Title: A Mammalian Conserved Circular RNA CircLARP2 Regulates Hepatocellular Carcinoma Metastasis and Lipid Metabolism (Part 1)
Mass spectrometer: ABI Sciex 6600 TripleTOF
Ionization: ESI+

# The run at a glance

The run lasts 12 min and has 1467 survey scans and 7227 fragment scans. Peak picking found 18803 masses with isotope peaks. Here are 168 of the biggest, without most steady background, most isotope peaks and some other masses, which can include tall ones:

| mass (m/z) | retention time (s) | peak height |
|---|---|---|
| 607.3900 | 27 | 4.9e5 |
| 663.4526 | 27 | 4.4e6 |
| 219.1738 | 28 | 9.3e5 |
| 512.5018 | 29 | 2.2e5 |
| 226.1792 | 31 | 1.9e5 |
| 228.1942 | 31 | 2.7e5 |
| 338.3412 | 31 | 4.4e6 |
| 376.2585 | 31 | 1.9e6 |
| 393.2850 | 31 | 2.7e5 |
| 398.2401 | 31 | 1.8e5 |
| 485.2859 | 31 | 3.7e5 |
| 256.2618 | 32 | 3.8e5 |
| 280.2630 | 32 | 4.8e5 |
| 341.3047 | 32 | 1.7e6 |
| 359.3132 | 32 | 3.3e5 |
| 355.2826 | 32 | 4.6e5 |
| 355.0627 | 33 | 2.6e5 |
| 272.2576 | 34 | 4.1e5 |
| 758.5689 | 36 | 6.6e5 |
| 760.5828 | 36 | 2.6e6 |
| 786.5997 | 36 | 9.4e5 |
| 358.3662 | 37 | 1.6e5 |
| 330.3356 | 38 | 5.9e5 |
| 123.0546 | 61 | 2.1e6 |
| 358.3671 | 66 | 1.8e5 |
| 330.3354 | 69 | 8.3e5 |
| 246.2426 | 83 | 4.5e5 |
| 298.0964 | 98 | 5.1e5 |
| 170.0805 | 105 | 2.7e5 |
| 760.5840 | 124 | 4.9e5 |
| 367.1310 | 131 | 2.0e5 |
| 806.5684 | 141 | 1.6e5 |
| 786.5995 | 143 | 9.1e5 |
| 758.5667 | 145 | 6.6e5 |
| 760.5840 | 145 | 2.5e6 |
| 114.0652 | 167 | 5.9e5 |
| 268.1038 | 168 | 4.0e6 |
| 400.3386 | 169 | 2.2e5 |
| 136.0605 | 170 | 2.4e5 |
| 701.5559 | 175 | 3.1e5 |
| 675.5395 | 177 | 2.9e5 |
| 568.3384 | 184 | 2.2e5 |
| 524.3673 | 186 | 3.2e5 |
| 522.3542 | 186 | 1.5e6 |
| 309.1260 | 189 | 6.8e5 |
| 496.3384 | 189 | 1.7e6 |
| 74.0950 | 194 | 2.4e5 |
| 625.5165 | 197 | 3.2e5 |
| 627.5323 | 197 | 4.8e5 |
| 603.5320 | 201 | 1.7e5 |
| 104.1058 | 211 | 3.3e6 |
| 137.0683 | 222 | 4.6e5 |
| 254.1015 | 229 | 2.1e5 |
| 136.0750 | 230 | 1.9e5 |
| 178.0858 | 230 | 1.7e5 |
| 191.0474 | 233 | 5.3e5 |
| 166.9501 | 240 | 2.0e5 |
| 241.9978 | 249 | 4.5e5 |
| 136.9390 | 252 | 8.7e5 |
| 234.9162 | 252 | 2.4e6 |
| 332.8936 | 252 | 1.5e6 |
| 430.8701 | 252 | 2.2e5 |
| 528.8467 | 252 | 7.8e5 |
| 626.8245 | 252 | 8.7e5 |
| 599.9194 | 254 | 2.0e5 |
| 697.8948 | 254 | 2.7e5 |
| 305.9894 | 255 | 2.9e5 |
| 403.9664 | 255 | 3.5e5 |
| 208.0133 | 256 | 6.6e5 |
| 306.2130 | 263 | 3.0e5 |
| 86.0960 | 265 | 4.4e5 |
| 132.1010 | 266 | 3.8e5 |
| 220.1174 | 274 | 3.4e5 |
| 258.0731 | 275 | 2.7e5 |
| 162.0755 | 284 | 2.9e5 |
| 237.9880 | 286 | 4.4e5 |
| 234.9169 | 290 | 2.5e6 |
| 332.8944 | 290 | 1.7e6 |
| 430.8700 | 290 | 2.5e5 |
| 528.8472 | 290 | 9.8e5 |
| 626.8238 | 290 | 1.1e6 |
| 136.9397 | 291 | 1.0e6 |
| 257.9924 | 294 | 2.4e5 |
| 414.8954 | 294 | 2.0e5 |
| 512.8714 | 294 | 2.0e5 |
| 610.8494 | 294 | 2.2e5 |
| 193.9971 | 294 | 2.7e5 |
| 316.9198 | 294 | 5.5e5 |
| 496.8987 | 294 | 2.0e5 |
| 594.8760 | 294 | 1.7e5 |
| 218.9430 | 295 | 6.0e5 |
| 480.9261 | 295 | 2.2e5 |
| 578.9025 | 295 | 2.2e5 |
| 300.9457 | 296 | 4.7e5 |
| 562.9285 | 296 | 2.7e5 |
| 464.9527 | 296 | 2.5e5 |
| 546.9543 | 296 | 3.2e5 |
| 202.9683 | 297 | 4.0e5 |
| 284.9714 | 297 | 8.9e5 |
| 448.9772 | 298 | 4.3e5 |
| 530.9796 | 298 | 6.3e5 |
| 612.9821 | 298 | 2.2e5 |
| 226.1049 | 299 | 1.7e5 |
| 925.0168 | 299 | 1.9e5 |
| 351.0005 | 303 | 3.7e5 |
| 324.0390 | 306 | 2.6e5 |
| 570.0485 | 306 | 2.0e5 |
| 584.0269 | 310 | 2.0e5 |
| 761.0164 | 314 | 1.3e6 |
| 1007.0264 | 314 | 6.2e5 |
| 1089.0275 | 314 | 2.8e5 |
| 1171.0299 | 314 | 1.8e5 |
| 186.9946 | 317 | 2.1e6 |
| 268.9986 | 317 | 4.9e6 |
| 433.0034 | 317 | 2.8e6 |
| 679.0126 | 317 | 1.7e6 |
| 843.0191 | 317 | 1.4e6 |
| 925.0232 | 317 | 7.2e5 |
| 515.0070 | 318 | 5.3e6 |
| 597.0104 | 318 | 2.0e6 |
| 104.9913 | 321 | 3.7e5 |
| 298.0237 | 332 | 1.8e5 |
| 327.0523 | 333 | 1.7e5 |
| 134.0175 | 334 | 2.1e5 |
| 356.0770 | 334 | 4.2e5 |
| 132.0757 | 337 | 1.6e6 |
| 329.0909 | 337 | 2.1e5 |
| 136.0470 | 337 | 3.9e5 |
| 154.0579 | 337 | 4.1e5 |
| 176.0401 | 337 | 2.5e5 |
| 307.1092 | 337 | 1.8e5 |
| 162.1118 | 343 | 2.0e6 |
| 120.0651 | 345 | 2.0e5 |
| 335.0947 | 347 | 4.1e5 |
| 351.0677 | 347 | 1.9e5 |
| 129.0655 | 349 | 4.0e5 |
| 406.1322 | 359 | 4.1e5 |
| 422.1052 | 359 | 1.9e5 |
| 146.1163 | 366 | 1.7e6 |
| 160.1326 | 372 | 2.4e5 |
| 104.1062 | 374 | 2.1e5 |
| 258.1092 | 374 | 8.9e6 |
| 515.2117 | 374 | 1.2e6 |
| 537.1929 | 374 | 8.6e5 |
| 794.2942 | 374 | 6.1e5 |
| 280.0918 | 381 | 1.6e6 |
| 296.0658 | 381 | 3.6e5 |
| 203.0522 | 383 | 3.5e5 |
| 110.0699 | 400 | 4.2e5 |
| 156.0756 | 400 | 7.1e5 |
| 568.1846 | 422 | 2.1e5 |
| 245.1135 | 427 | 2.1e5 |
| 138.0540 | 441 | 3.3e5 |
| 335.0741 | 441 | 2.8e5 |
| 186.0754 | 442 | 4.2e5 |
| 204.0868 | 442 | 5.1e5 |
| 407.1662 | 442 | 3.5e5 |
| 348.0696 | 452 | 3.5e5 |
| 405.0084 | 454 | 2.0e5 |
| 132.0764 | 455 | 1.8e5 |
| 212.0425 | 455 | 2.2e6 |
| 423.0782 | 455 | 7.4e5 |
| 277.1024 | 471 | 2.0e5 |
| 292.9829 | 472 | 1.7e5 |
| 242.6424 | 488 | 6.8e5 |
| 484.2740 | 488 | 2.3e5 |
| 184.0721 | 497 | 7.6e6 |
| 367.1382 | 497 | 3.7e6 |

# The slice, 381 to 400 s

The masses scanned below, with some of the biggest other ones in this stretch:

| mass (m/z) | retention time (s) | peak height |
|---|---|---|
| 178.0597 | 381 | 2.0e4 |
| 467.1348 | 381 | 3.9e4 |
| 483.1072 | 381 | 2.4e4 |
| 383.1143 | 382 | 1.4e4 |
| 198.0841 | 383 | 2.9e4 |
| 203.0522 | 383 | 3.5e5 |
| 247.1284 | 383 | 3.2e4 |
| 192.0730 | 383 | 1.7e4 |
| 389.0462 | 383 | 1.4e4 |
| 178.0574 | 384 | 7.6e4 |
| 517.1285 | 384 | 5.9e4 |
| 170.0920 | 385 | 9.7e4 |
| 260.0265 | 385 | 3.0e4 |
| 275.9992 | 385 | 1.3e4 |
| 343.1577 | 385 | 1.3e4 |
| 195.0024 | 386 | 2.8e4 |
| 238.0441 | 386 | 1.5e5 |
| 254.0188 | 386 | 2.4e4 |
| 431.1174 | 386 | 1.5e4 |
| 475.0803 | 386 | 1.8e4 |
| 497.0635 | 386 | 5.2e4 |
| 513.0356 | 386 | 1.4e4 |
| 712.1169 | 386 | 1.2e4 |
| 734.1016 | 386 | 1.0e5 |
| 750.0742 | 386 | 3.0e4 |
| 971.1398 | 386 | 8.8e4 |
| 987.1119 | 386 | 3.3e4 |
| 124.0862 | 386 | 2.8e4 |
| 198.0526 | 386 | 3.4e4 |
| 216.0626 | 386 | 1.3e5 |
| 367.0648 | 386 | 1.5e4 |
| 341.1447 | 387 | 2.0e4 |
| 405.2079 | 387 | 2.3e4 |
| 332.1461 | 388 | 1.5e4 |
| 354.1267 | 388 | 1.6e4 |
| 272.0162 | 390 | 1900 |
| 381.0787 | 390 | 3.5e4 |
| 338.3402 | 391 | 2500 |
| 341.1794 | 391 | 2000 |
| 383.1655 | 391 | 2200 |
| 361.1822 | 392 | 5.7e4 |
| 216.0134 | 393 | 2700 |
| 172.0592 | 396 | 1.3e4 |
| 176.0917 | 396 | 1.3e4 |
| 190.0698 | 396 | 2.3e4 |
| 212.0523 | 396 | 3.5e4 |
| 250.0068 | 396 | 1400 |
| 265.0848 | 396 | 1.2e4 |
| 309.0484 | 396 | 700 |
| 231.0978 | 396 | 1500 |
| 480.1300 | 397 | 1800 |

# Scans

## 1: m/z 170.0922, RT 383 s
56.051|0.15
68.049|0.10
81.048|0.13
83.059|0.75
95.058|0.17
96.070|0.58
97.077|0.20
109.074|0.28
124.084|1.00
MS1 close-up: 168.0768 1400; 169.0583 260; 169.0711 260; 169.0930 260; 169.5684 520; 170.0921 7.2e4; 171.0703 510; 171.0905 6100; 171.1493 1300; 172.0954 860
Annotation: [M+H]+, C7H11N3O2, Cn1cnc(CC(N)C(=O)O)c1, 1-Methyl-L-histidine [level 2] The spectrum does not separate it from 3-methylhistidine (Cn1cncc1CC(N)C(=O)O).
Peak assignments:
- m/z 68.049 C4H6N+
- m/z 83.059 C4H7N2+ loss of C3H5NO2
- m/z 97.077 C5H9N2+ loss of C2H3NO2

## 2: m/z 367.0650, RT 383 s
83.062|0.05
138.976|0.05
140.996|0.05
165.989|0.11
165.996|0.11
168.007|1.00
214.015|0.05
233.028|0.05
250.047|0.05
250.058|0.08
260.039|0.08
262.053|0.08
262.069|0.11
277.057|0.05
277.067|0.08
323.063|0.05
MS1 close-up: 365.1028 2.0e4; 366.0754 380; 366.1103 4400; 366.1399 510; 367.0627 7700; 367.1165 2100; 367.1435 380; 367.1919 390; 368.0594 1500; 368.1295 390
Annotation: Formula candidates: C10H16N4O9P+, score 0.09.

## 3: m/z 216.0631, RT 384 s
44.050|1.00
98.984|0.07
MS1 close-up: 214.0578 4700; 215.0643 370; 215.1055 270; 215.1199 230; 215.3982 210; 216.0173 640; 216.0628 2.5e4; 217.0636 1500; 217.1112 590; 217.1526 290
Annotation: [M+H]+ of C5H14NO6P, probably glycerol-3-phosphoethanolamine, NCCOP(=O)(O)OCC(O)CO.
Possible structures for C5H14NO6P [M+H]+ (probability):
- glycerol-3-phosphoethanolamine, NCCOP(=O)(O)OCC(O)CO 77%
- not listed 23%
Peak assignments:
- m/z 44.050 C2H6N+
- m/z 98.984 H4O4P+

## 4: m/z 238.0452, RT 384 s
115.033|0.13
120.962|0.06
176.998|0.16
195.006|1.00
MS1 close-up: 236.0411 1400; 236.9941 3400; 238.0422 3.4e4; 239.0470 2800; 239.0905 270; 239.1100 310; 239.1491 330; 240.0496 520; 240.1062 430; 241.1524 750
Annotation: Appears at about the same time as scan 3, and together they fit one molecule, C5H14NO6P, as [M+H]+ there and [M+Na]+ here. So this ion is probably C5H14NNaO6P+.

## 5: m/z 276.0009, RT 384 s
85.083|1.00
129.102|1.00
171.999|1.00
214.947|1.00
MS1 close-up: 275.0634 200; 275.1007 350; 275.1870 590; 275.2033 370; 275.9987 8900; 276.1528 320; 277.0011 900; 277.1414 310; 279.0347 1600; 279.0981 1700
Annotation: Ion formula probably C5H13KNNaO6P+. Another ion of the same compound would help confirm this.

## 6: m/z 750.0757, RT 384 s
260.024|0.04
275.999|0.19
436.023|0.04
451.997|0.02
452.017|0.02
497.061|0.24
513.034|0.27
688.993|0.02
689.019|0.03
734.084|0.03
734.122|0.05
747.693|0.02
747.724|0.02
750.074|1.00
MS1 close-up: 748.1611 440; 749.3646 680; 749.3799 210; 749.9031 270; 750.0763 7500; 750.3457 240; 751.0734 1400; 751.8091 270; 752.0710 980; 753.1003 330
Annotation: Formula candidates: C30H24NO22+, score 0.40.

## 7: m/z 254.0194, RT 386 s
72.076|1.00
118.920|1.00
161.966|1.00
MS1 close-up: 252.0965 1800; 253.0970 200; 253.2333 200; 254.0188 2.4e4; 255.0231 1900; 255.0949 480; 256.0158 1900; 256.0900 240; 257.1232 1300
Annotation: Appears at about the same time as scan 3, and together they fit one molecule, C5H14NO6P, as [M+H]+ there and [M+K]+ here. The ion is then C5H14KNO6P+.

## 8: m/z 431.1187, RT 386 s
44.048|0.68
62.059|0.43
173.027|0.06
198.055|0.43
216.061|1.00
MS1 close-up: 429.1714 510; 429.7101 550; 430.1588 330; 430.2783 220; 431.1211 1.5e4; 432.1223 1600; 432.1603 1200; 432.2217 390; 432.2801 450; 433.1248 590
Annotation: Elutes with scan 3, and the two masses fit one molecule, C5H14NO6P, as [M+H]+ there and [2M+H]+ here. So this ion is probably C10H29N2O12P2+.
Peak assignments:
- m/z 44.048 C2H6N+
- m/z 62.059 C2H8NO+

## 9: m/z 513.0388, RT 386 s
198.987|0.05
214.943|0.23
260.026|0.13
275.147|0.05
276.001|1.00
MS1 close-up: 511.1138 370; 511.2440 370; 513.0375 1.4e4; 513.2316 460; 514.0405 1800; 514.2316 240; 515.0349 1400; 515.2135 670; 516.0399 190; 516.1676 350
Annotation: Formula candidates: C12H20N4NaO13P2+, score 0.63. If right, neutral C12H20N4O13P2, [M+Na]+.

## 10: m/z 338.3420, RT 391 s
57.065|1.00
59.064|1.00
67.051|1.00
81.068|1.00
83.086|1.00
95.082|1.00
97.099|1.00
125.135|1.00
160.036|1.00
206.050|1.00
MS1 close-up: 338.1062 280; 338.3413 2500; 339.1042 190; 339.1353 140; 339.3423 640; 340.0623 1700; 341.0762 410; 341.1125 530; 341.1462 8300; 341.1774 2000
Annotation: Ion formula probably C22H44NO+. Some main peaks are unassigned, so the spectrum may be mixed.

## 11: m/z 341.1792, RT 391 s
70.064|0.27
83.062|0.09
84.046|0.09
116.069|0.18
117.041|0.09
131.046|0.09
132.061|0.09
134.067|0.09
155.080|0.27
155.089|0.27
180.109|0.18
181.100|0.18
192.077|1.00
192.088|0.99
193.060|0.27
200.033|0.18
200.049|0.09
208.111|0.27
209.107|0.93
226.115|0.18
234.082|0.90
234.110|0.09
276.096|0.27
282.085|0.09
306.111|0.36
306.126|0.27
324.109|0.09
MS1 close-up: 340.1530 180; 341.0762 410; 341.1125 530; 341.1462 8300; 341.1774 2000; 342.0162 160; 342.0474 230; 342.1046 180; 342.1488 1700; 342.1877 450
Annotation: Low-mass fragments fit 84.046 C4H6NO+, 70.064 C4H8N+. Possible markers: 70.064 (proline immonium). The spectrum may be mixed.

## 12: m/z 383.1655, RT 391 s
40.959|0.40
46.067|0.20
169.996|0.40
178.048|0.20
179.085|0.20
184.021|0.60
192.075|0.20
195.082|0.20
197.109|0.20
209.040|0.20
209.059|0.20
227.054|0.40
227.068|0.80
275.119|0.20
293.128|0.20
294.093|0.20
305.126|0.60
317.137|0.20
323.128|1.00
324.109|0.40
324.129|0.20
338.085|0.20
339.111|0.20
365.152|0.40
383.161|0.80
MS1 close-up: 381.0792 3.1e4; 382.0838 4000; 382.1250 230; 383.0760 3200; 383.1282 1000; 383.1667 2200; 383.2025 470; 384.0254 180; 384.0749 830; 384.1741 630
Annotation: C13H24N6NaO6+; most likely C13H24N6O6 as [M+Na]+. No structure assigned. Another ion of the same compound would help confirm this. The spectrum may be mixed.
Peak assignments:
- m/z 178.048 C7H9NNaO3+
- m/z 184.021 C5H7NNaO5+
- m/z 365.152 C13H22N6NaO5+ loss of H2O
- m/z 383.161 precursor

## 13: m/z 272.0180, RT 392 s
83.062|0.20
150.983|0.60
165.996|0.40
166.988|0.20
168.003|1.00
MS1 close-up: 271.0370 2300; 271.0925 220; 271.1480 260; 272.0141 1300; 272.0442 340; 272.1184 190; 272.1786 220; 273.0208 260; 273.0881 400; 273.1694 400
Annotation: Formula candidates: C8H11NNaO6S+, score 0.08.

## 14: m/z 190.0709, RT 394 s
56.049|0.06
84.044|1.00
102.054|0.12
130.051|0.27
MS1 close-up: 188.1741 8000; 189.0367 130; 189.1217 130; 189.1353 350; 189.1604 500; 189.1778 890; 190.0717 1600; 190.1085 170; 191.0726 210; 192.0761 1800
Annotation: C7H11NO5, seen as [M+H]+. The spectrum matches N-acetyl-dl-glutamic acid, C(CC(N=C(C)O)C(=O)O)C(=O)O (MSI level 2).
Peak assignments:
- m/z 56.049 C3H6N+
- m/z 84.044 C4H6NO+
- m/z 102.054 C4H8NO2+ loss of C3H4O3
- m/z 130.051 C5H8NO3+ loss of C2H4O2

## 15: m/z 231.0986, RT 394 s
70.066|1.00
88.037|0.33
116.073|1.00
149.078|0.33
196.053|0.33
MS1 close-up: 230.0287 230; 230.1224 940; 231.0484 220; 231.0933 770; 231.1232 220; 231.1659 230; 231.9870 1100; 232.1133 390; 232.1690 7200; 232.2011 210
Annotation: Ion formula probably C9H15N2O5+. This scan alone may not settle the call.

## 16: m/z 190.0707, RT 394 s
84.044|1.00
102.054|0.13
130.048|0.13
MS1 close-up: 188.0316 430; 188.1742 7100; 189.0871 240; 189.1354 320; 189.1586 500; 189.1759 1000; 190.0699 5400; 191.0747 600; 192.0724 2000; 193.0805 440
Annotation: C7H12NO5+; most likely C7H11NO5 as [M+H]+. No structure assigned.
Possible structures for C7H11NO5 [M+H]+ (probability):
- N-acetyl-dl-glutamic acid, CC(=O)NC(CCC(=O)O)C(=O)O 48%
- not listed 52%
Peak assignments:
- m/z 84.044 C4H6NO+
- m/z 102.054 C4H8NO2+ loss of C3H4O3

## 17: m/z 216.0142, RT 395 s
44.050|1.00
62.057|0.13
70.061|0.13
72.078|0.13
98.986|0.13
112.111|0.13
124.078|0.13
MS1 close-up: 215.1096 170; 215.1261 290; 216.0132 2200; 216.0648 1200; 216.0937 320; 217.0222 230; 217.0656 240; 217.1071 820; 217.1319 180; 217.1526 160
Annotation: Not annotated.

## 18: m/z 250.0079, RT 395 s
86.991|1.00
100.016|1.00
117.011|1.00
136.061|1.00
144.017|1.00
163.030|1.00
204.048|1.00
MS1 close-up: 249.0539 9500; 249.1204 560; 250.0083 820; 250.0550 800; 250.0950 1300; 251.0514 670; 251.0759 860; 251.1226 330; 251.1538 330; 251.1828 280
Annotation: Ion formula probably C5H10NNaO7P+. Another ion of the same compound would help confirm this. The spectrum may be mixed.
Peak assignments:
- m/z 136.061 C4H10NO4+

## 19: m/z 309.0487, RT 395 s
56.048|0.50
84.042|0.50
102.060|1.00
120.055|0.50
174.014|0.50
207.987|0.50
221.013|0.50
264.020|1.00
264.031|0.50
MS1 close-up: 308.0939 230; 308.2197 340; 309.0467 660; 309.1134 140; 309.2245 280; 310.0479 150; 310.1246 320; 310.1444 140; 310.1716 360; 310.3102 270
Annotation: Tentatively NC(CCP(=O)(O)C(O)c1ccc([N+](=O)[O-])o1)C(=O)O (C9H13N2O8P, [M+H]+). The spectrum may be mixed.

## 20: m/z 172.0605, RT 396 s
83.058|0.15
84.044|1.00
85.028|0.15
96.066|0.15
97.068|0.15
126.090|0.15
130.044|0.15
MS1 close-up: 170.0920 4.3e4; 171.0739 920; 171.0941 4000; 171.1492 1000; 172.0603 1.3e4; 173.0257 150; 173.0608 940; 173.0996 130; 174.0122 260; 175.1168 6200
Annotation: Ion formula C7H10NO4+; adduct and structure open.
Peak assignments:
- m/z 84.044 C4H6NO+ loss of C3H4O3
- m/z 85.028 C4H5O2+ loss of C3H5NO2

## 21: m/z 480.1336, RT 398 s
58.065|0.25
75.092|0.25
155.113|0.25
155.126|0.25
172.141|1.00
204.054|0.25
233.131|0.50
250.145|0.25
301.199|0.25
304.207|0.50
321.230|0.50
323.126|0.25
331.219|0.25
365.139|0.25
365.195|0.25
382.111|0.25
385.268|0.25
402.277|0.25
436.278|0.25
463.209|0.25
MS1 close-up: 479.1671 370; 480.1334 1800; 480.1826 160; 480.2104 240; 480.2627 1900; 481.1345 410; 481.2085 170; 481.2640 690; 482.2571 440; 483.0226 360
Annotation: Low-mass fragments fit 75.092 C3H11N2+, 58.065 C3H8N+. The spectrum may be mixed.

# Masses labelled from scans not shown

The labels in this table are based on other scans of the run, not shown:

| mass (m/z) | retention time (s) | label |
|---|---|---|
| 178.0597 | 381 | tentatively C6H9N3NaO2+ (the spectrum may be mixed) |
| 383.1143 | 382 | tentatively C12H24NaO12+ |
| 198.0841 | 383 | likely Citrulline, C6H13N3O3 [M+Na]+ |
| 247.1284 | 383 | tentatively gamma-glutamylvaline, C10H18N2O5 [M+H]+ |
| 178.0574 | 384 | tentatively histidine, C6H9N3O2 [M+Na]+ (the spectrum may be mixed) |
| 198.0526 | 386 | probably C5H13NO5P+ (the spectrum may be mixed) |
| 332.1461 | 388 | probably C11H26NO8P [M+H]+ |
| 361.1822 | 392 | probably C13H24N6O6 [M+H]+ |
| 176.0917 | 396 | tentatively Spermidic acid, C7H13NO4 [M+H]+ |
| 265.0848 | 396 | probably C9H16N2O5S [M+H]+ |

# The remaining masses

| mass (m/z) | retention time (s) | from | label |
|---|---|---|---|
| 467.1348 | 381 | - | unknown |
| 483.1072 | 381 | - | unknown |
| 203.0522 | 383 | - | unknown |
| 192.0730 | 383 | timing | probably [M+Na]+ of the molecule that gives 170.0920 (putatively 1-Methyl-L-histidine or an isomer) |
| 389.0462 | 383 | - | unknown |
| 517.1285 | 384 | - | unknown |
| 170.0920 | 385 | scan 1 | putatively 1-Methyl-L-histidine or an isomer, C7H11N3O2 [M+H]+ |
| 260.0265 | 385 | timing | probably [M+2Na-H]+ of the molecule that gives 216.0626 (likely glycerol-3-phosphoethanolamine) |
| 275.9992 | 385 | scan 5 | tentatively C5H13KNNaO6P+ |
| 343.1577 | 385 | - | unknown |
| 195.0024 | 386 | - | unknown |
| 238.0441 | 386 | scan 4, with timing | probably [M+Na]+ of the molecule that gives 216.0626 (likely glycerol-3-phosphoethanolamine) |
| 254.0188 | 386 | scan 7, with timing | probably [M+K]+ of the molecule that gives 216.0626 (likely glycerol-3-phosphoethanolamine) |
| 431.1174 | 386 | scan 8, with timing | probably [2M+H]+ of the molecule that gives 216.0626 (likely glycerol-3-phosphoethanolamine) |
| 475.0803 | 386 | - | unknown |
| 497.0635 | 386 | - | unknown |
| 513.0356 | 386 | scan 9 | unknown |
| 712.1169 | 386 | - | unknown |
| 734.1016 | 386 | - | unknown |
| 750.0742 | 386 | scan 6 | unknown |
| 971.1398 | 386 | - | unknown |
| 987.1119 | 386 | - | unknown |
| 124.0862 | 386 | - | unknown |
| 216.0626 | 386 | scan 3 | likely glycerol-3-phosphoethanolamine, C5H14NO6P [M+H]+ |
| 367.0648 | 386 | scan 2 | unknown |
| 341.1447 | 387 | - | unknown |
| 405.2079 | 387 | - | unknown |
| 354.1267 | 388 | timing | probably [M+Na]+ of the molecule that gives 332.1461 (C11H26NO8P) |
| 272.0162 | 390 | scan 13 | unknown |
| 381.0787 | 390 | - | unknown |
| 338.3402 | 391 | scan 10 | tentatively C22H44NO+ (the spectrum may be mixed) |
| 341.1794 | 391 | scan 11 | unknown |
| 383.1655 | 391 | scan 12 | probably C13H24N6O6 [M+Na]+ (the spectrum may be mixed) |
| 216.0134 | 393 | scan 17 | unknown |
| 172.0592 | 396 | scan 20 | C7H10NO4+ |
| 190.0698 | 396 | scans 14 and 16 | putatively N-acetyl-dl-glutamic acid, C7H11NO5 [M+H]+ |
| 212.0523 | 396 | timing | probably [M+Na]+ of the molecule that gives 190.0698 (putatively N-acetyl-dl-glutamic acid) |
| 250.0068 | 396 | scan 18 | tentatively C5H10NNaO7P+ (the spectrum may be mixed) |
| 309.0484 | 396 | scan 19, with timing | tentatively NC(CCP(=O)(O)C(O)c1ccc([N+](=O)[O-])o1)C(=O)O, C9H13N2O8P [M+H]+ (the spectrum may be mixed), though it may just be [M+2Na-H]+ of the molecule that gives 265.0848 (C9H16N2O5S) |
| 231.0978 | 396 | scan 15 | tentatively C9H15N2O5+ |
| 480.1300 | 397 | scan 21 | unknown |

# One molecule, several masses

- At 385 s, 2 masses probably come from one molecule, putatively 1-Methyl-L-histidine or an isomer (C7H11N3O2): 170.0920 [M+H]+ and 192.0730 [M+Na]+.
- At 386 s, 5 masses probably come from one molecule, likely glycerol-3-phosphoethanolamine (C5H14NO6P): 216.0626 [M+H]+, 238.0441 [M+Na]+, 254.0188 [M+K]+, 260.0265 [M+2Na-H]+ and 431.1174 [2M+H]+.
- At 388 s, 2 masses probably come from one molecule, C11H26NO8P: 332.1461 [M+H]+ and 354.1267 [M+Na]+.
- At 396 s, 2 masses probably come from one molecule, putatively N-acetyl-dl-glutamic acid (C7H11NO5): 190.0698 [M+H]+ and 212.0523 [M+Na]+.